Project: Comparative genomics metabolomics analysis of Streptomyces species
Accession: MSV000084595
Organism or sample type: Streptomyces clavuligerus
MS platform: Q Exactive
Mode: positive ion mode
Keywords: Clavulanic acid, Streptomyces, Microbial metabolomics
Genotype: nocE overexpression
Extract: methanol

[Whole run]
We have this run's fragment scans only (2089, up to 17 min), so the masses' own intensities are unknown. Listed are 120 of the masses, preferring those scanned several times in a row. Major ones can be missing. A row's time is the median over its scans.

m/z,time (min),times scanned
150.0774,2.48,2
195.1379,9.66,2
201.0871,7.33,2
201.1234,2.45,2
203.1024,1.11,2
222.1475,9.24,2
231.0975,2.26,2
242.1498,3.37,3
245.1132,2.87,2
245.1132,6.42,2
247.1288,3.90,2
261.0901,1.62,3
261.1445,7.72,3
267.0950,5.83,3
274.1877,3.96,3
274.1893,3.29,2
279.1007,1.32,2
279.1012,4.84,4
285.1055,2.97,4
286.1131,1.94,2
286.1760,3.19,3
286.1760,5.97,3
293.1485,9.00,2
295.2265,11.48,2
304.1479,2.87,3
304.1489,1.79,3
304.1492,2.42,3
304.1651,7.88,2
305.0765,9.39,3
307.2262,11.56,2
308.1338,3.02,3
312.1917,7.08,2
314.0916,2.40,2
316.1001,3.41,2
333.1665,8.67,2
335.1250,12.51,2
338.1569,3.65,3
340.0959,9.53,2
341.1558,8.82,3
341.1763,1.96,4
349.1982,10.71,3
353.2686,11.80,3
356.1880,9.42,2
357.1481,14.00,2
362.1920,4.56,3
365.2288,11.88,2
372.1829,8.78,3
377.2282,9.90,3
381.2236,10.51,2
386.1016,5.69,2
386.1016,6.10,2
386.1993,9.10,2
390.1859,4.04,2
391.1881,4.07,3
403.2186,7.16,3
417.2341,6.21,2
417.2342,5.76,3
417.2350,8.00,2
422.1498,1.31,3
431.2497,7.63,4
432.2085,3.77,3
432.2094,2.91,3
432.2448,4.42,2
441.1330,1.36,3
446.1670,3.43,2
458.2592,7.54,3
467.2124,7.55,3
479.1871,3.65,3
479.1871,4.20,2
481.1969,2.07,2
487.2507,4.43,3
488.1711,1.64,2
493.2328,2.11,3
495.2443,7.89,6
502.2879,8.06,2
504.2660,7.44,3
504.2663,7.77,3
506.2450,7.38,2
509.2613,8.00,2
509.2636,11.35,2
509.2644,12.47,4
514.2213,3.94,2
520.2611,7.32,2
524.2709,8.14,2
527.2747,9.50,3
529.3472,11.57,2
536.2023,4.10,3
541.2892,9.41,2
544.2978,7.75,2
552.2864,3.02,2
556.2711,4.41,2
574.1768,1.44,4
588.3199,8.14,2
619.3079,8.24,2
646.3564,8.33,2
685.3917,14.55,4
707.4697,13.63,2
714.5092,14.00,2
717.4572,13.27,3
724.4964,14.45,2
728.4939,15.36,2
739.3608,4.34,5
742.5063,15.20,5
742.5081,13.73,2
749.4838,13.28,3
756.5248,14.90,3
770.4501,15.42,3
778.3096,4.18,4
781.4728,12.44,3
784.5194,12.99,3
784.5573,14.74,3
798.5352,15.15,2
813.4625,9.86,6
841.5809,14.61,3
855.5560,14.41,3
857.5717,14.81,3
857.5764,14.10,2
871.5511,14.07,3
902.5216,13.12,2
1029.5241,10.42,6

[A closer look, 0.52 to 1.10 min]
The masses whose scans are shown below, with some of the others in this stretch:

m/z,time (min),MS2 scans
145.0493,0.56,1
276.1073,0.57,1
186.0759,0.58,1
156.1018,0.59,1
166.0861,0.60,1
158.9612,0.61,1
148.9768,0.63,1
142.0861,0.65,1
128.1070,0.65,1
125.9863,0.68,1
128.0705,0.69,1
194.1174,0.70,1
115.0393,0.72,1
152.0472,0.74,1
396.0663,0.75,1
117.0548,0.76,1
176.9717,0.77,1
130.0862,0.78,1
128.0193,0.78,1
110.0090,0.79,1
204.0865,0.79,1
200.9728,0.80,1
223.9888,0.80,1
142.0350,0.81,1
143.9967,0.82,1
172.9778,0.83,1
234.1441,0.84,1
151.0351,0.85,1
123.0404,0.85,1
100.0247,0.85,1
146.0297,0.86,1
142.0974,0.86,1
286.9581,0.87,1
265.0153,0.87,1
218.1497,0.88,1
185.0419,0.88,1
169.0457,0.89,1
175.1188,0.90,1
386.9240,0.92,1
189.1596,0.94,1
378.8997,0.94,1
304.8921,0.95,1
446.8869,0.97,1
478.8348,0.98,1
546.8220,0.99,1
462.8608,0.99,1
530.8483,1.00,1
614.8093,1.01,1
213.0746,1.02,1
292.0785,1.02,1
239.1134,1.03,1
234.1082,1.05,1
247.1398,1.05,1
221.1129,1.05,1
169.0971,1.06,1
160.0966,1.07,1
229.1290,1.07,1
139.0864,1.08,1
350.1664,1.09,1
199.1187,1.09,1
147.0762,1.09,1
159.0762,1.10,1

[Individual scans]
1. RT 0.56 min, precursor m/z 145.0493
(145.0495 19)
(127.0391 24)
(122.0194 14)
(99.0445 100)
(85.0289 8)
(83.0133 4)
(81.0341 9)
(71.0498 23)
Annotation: Ion formula C6H9O4+; adduct and structure open.
Peaks:
  71.0498 C4H7O+
  81.0341 C5H5O+
  83.0133 C4H3O2+
  85.0289 C4H5O2+
  99.0445 C5H7O2+
  127.0391 C6H7O3+
  145.0495 precursor

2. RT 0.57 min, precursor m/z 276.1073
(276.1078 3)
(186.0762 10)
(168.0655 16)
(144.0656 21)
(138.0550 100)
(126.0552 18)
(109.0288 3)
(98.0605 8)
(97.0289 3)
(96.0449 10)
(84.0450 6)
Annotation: Ion formula C11H18NO7+; adduct and structure open. Likely class: Organooxygen compounds.
Peaks:
  84.0450 C4H6NO+
  96.0449 C5H6NO+
  98.0605 C5H8NO+
  126.0552 C6H8NO2+
  138.0550 C7H8NO2+
  144.0656 C6H10NO3+
  168.0655 C8H10NO3+
  186.0762 C8H12NO4+
  276.1078 precursor

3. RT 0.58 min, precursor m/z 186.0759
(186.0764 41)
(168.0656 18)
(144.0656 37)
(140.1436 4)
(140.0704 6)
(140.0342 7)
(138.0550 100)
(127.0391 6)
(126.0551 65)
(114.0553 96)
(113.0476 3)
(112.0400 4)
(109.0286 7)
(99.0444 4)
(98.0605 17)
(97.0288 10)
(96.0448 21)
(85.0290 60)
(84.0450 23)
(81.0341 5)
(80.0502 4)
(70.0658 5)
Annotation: Ion formula C8H12NO4+; adduct and structure open.
Peaks:
  70.0658 C4H8N+
  80.0502 C5H6N+
  81.0341 C5H5O+
  84.0450 C4H6NO+
  85.0290 C4H5O2+
  96.0448 C5H6NO+
  97.0288 C5H5O2+
  98.0605 C5H8NO+
  109.0286 C6H5O2+
  112.0400 C5H6NO2+
  114.0553 C5H8NO2+
  126.0551 C6H8NO2+
  127.0391 C6H7O3+
  138.0550 C7H8NO2+
  140.0342 C6H6NO3+
  140.0704 C7H10NO2+
  144.0656 C6H10NO3+
  168.0656 C8H10NO3+
  186.0764 precursor

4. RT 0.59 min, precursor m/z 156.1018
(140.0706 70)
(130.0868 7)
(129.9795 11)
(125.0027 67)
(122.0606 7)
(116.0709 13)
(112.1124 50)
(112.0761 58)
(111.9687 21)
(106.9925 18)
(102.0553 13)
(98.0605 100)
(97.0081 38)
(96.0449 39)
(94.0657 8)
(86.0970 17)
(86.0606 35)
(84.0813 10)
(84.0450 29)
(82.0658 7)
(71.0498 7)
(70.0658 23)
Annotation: Ion formula C8H14NO2+; adduct and structure open.
Peaks:
  70.0658 C4H8N+
  71.0498 C4H7O+
  82.0658 C5H8N+
  84.0450 C4H6NO+
  84.0813 C5H10N+
  86.0606 C4H8NO+
  86.0970 C5H12N+
  94.0657 C6H8N+
  96.0449 C5H6NO+
  98.0605 C5H8NO+
  102.0553 C4H8NO2+
  112.0761 C6H10NO+
  112.1124 C7H14N+
  116.0709 C5H10NO2+
  122.0606 C7H8NO+
  130.0868 C6H12NO2+
  140.0706 C7H10NO2+

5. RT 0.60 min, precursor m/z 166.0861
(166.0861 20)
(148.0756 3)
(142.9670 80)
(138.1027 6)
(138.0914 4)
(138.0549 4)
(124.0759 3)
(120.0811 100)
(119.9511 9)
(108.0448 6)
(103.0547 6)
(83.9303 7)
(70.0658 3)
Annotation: Likely formula C9H11NO2 ([M+H]+, ion C9H12NO2+).
Possible structures for C9H11NO2 [M+H]+ (probability):
  Phenylalanine, NC(Cc1ccccc1)C(=O)O, p=47%
  not listed, p=53%
Peaks:
  103.0547 C8H7+
  108.0448 C6H6NO+
  120.0811 C8H10N+
  138.0914 C8H12NO+
  166.0861 precursor

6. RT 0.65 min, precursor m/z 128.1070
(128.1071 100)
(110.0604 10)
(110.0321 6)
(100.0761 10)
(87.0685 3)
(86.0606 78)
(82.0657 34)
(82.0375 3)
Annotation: Ion formula C7H14NO+; adduct and structure open.
Peaks:
  82.0657 C5H8N+
  86.0606 C4H8NO+
  100.0761 C5H10NO+
  128.1071 precursor

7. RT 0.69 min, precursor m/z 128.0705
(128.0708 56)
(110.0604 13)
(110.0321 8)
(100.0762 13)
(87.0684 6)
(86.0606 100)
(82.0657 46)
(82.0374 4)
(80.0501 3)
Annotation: Ion formula C6H10NO2+; adduct and structure open.
Peaks:
  82.0657 C5H8N+
  86.0606 C4H8NO+
  100.0762 C5H10NO+
  110.0604 C6H8NO+
  128.0708 precursor

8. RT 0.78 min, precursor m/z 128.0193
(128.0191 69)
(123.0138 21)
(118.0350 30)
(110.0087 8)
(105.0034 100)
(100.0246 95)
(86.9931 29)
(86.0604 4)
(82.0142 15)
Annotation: Probably not a sample metabolite as such: magnesium adduct ion, MgC3H6NO3+.

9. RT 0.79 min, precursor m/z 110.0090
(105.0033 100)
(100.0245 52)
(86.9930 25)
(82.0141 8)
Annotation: Probably not a sample metabolite as such: magnesium adduct ion, MgC3H4NO2+.

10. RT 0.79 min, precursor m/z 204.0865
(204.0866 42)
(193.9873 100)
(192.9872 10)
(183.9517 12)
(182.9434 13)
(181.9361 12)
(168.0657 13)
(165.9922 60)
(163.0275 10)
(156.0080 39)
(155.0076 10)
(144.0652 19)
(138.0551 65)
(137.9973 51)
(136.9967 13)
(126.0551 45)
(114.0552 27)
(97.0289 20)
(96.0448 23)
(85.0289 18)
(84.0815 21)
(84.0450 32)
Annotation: Best ion formula, uncertain: C8H14NO5+.

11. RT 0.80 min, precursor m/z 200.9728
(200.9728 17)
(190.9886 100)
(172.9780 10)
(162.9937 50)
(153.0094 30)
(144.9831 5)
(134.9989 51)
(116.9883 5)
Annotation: Probably not a sample metabolite as such: calcium adduct ion, CaC8H3NO3+.

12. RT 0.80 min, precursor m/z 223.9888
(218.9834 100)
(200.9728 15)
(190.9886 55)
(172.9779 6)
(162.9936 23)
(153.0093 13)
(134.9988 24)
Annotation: Reads as metal adduct ion.

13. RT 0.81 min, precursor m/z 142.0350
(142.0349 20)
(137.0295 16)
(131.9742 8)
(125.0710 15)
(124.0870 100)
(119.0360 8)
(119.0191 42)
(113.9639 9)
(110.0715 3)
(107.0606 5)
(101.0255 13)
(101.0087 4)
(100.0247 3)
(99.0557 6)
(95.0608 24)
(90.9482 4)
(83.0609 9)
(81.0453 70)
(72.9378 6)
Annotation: Probably not a sample metabolite as such: magnesium adduct ion, MgC4H8NO3+. This scan alone may not settle the call.

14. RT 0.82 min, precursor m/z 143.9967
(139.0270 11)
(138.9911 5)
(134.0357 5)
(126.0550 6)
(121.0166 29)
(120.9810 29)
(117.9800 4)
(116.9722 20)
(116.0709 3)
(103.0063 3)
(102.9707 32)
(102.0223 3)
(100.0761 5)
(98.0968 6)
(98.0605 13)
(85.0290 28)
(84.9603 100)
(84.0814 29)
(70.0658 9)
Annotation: Probably not a sample metabolite as such: calcium adduct ion, CaC4H5N2Na+. This scan alone may not settle the call.

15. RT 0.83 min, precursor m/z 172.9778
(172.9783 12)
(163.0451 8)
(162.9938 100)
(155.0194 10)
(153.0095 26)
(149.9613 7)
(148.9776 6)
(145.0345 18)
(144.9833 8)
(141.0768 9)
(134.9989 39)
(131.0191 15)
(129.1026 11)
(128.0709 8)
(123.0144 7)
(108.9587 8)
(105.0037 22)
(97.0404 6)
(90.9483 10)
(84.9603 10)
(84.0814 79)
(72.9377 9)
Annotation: No formula scored well. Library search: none.

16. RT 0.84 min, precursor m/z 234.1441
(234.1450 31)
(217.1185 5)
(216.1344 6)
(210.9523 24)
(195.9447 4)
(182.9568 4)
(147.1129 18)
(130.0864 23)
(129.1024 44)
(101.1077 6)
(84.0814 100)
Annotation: Likely Seryl-lysine, NCCCCC(NC(=O)C(N)CO)C(=O)O or a close isomer (C9H19N3O4, [M+H]+). Likely class: Carboxylic acids and derivatives.
Peaks:
  84.0814 C5H10N+
  101.1077 C5H13N2+
  129.1024 C6H13N2O+
  130.0864 C6H12NO2+
  147.1129 C6H15N2O2+
  216.1344 C9H18N3O3+
  217.1185 C9H17N2O4+
  234.1450 precursor

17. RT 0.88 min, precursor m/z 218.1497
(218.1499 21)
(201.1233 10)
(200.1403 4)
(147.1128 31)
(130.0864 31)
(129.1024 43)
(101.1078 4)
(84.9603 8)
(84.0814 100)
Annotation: Ion formula C9H20N3O3+; adduct and structure open. Likely class: Carboxylic acids and derivatives.
Peaks:
  84.0814 C5H10N+
  129.1024 C6H13N2O+
  130.0864 C6H12NO2+
  147.1128 C6H15N2O2+
  201.1233 C9H17N2O3+
  218.1499 precursor

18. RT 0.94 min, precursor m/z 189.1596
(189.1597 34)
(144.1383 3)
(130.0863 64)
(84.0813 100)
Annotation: Ion formula C9H21N2O2+; adduct and structure open. Likely class: Carboxylic acids and derivatives.
Peaks:
  84.0813 C5H10N+
  130.0863 C6H12NO2+
  189.1597 precursor

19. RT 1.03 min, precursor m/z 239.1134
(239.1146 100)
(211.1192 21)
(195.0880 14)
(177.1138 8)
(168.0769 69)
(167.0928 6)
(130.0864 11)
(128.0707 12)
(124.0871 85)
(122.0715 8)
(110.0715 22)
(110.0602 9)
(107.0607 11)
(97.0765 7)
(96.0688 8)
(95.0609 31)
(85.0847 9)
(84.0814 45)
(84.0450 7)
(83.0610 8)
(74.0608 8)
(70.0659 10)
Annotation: Best ion formula, uncertain: C10H15N4O3+. Likely class: Carboxylic acids and derivatives.
Peaks:
  70.0659 C4H8N+
  74.0608 C3H8NO+
  83.0610 C4H7N2+
  84.0450 C4H6NO+
  84.0814 C5H10N+
  95.0609 C5H7N2+
  97.0765 C5H9N2+
  107.0607 C6H7N2+
  110.0602 C6H8NO+
  110.0715 C5H8N3+
  122.0715 C6H8N3+
  124.0871 C6H10N3+
  128.0707 C6H10NO2+
  130.0864 C6H12NO2+
  167.0928 C7H11N4O+
  168.0769 C7H10N3O2+
  177.1138 C9H13N4+
  195.0880 C8H11N4O2+
  211.1192 C9H15N4O2+
  239.1146 precursor

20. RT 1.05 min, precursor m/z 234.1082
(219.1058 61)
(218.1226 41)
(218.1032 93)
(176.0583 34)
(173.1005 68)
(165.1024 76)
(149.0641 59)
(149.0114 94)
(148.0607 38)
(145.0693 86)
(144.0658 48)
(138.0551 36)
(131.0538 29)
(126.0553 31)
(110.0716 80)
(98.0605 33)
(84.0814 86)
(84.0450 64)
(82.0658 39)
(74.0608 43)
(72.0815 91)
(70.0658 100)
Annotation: Best ion formula, uncertain: C8H16N3O5+. The call may need more than this one scan.
Possible structures for C8H15N3O5 [M+H]+ (probability):
  Ser-Gln, NC(=O)CCC(NC(=O)C(N)CO)C(=O)O, p=18%
  not listed, p=82%
Peaks:
  70.0658 C4H8N+
  72.0815 C4H10N+
  74.0608 C3H8NO+
  82.0658 C5H8N+
  84.0450 C4H6NO+
  84.0814 C5H10N+
  98.0605 C5H8NO+
  110.0716 C5H8N3+
  126.0553 C6H8NO2+
  138.0551 C7H8NO2+
  144.0658 C6H10NO3+
  148.0607 C5H10NO4+

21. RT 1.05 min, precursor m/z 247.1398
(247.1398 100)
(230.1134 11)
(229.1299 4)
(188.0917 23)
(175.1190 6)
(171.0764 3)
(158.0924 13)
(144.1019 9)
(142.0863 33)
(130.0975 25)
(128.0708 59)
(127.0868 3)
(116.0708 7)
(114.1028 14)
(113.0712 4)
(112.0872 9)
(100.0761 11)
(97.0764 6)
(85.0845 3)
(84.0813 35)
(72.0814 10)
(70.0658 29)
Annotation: Likely formula C9H18N4O4 ([M+H]+, ion C9H19N4O4+). Likely class: Carboxylic acids and derivatives.
Peaks:
  70.0658 C4H8N+
  72.0814 C4H10N+
  84.0813 C5H10N+
  97.0764 C5H9N2+
  100.0761 C5H10NO+
  112.0872 C5H10N3+
  113.0712 C5H9N2O+
  114.1028 C5H12N3+
  116.0708 C5H10NO2+
  127.0868 C6H11N2O+
  128.0708 C6H10NO2+
  130.0975 C5H12N3O+
  142.0863 C7H12NO2+
  144.1019 C7H14NO2+
  158.0924 C6H12N3O2+
  171.0764 C7H11N2O3+
  175.1190 C6H15N4O2+
  188.0917 C8H14NO4+
  229.1299 C9H17N4O3+
  230.1134 C9H16N3O4+
  247.1398 precursor

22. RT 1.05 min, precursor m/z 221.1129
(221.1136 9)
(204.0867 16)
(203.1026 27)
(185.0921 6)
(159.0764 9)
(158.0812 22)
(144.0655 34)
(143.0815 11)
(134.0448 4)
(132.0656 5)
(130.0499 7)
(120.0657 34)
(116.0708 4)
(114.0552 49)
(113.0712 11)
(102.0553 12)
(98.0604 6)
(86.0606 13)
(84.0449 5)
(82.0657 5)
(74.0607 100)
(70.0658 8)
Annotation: Likely formula C8H16N2O5 ([M+H]+, ion C8H17N2O5+). Likely class: Carboxylic acids and derivatives.
Peaks:
  70.0658 C4H8N+
  74.0607 C3H8NO+
  82.0657 C5H8N+
  84.0449 C4H6NO+
  86.0606 C4H8NO+
  98.0604 C5H8NO+
  102.0553 C4H8NO2+
  113.0712 C5H9N2O+
  114.0552 C5H8NO2+
  116.0708 C5H10NO2+
  120.0657 C4H10NO3+
  130.0499 C5H8NO3+
  132.0656 C5H10NO3+
  134.0448 C4H8NO4+
  143.0815 C6H11N2O2+
  144.0655 C6H10NO3+
  158.0812 C7H12NO3+
  159.0764 C6H11N2O3+
  185.0921 C8H13N2O3+
  203.1026 C8H15N2O4+
  204.0867 C8H14NO5+
  221.1136 precursor

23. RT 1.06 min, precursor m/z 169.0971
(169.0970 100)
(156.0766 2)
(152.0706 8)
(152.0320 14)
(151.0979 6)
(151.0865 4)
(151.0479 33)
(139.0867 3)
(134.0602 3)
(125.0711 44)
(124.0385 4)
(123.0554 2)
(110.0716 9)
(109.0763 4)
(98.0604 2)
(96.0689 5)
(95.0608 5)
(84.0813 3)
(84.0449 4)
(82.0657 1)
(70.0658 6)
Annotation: Likely formula C8H12N2O2 ([M+H]+, ion C8H13N2O2+).
Possible structures for C8H12N2O2 [M+H]+ (probability):
  1-(2-hydroxyethyl)-4,6-dimethylpyrimidin-2-one, Cc1cc(C)n(CCO)c(=O)n1, p=15%
  not listed, p=85%
Peaks:
  70.0658 C4H8N+
  84.0449 C4H6NO+
  84.0813 C5H10N+
  95.0608 C5H7N2+
  98.0604 C5H8NO+
  109.0763 C6H9N2+
  125.0711 C6H9N2O+
  134.0602 C8H8NO+
  139.0867 C7H11N2O+
  151.0865 C8H11N2O+
  152.0706 C8H10NO2+
  169.0970 precursor

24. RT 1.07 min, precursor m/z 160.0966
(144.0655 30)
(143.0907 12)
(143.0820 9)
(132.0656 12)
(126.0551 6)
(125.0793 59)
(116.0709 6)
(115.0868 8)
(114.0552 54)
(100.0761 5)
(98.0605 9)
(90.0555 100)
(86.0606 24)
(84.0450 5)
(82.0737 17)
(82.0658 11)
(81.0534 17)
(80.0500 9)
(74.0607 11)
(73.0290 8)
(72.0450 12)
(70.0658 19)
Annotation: Likely formula C7H13NO3 ([M+H]+, ion C7H14NO3+).
Peaks:
  70.0658 C4H8N+
  72.0450 C3H6NO+
  73.0290 C3H5O2+
  74.0607 C3H8NO+
  80.0500 C5H6N+
  82.0658 C5H8N+
  84.0450 C4H6NO+
  86.0606 C4H8NO+
  90.0555 C3H8NO2+
  98.0605 C5H8NO+
  100.0761 C5H10NO+
  114.0552 C5H8NO2+
  116.0709 C5H10NO2+
  126.0551 C6H8NO2+
  132.0656 C5H10NO3+
  144.0655 C6H10NO3+

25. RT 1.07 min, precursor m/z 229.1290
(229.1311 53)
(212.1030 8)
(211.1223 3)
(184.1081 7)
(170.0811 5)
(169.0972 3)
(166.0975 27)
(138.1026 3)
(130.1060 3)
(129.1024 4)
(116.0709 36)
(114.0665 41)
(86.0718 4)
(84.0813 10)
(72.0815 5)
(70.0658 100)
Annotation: Elutes with scan 21, and together they fit one molecule, C9H18N4O4, as [M+H]+ there and [M+H-H2O]+ here. Going by this scan only: Level 3: C9H16N4O3 | [M+H]+ | N(delta)-(5-Methyl-4-oxo-2-imidazolin-2-yl)ornithine or isomer | CC1N=C(NCCCC(N)C(=O)O)NC1=O Alternative with the same formula: Cc1[nH]c(NCCCC(N)C(=O)O)nc1O. Belongs to Organic acids and derivatives > Carboxylic acids and derivatives.
Peaks:
  70.0658 C4H8N+
  86.0718 C3H8N3+
  114.0665 C4H8N3O+
  116.0709 C5H10NO2+
  166.0975 C8H12N3O+
  184.1081 C8H14N3O2+
  212.1030 C9H14N3O3+
  229.1311 precursor

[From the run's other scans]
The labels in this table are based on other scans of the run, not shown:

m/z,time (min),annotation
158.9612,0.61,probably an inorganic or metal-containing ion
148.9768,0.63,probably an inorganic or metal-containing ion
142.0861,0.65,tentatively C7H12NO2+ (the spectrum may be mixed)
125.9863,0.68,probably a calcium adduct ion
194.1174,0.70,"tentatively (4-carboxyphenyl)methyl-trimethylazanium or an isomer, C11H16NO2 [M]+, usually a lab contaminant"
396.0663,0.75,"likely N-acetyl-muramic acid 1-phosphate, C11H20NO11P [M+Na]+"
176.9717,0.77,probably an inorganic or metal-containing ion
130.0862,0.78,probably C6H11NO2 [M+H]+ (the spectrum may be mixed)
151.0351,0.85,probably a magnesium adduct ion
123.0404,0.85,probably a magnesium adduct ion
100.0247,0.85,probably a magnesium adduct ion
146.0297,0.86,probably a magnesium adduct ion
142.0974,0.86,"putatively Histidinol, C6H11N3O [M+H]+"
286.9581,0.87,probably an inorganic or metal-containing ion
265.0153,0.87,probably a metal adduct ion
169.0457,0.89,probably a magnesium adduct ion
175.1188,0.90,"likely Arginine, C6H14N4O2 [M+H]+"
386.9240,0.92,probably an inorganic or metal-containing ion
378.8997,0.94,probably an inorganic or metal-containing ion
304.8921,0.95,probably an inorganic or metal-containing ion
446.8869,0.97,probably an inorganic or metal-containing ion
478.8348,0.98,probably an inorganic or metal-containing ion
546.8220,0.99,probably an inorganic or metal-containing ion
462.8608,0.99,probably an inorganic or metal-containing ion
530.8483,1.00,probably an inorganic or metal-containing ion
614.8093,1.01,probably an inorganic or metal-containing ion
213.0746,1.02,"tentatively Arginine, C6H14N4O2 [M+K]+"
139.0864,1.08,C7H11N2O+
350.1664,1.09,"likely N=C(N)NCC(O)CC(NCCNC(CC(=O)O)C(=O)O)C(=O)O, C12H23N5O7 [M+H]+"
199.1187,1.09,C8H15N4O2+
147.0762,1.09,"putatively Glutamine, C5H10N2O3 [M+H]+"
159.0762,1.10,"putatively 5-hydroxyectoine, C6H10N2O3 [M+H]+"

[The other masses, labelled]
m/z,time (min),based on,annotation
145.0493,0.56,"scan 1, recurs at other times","C6H9O4+ (perhaps background, or a peak's tail)"
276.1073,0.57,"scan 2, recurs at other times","C11H18NO7+ (perhaps background, or a peak's tail)"
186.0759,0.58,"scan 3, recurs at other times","C8H12NO4+ (perhaps background, or a peak's tail)"
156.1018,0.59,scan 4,C8H14NO2+
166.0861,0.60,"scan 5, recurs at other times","probably C9H11NO2 [M+H]+ (perhaps background, or a peak's tail)"
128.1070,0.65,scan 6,C7H14NO+
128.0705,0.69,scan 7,C6H10NO2+
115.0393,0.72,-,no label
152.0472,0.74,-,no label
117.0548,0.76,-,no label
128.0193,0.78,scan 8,probably a magnesium adduct ion
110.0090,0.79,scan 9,probably a magnesium adduct ion
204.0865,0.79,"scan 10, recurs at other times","tentatively C8H14NO5+ (perhaps background, or a peak's tail)"
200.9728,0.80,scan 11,probably a calcium adduct ion
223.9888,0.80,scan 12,probably a metal adduct ion
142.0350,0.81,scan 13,probably a magnesium adduct ion
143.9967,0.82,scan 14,probably a calcium adduct ion
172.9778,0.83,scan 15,no label
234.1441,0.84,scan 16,"likely Seryl-lysine or an isomer, C9H19N3O4 [M+H]+"
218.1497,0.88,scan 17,C9H20N3O3+
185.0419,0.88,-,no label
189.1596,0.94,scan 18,C9H21N2O2+
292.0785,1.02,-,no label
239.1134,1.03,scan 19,tentatively C10H15N4O3+
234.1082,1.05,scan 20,tentatively C8H16N3O5+
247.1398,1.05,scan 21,probably C9H18N4O4 [M+H]+
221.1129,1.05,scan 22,probably C8H16N2O5 [M+H]+
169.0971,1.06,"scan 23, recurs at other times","probably C8H12N2O2 [M+H]+ (perhaps background, or a peak's tail)"
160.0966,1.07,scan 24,probably C7H13NO3 [M+H]+
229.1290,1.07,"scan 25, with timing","tentatively N(delta)-(5-Methyl-4-oxo-2-imidazolin-2-yl)ornithine or an isomer, C9H16N4O3 [M+H]+, though it may just be [M+H-H2O]+ of the molecule that gives 247.1398 (C9H18N4O4)"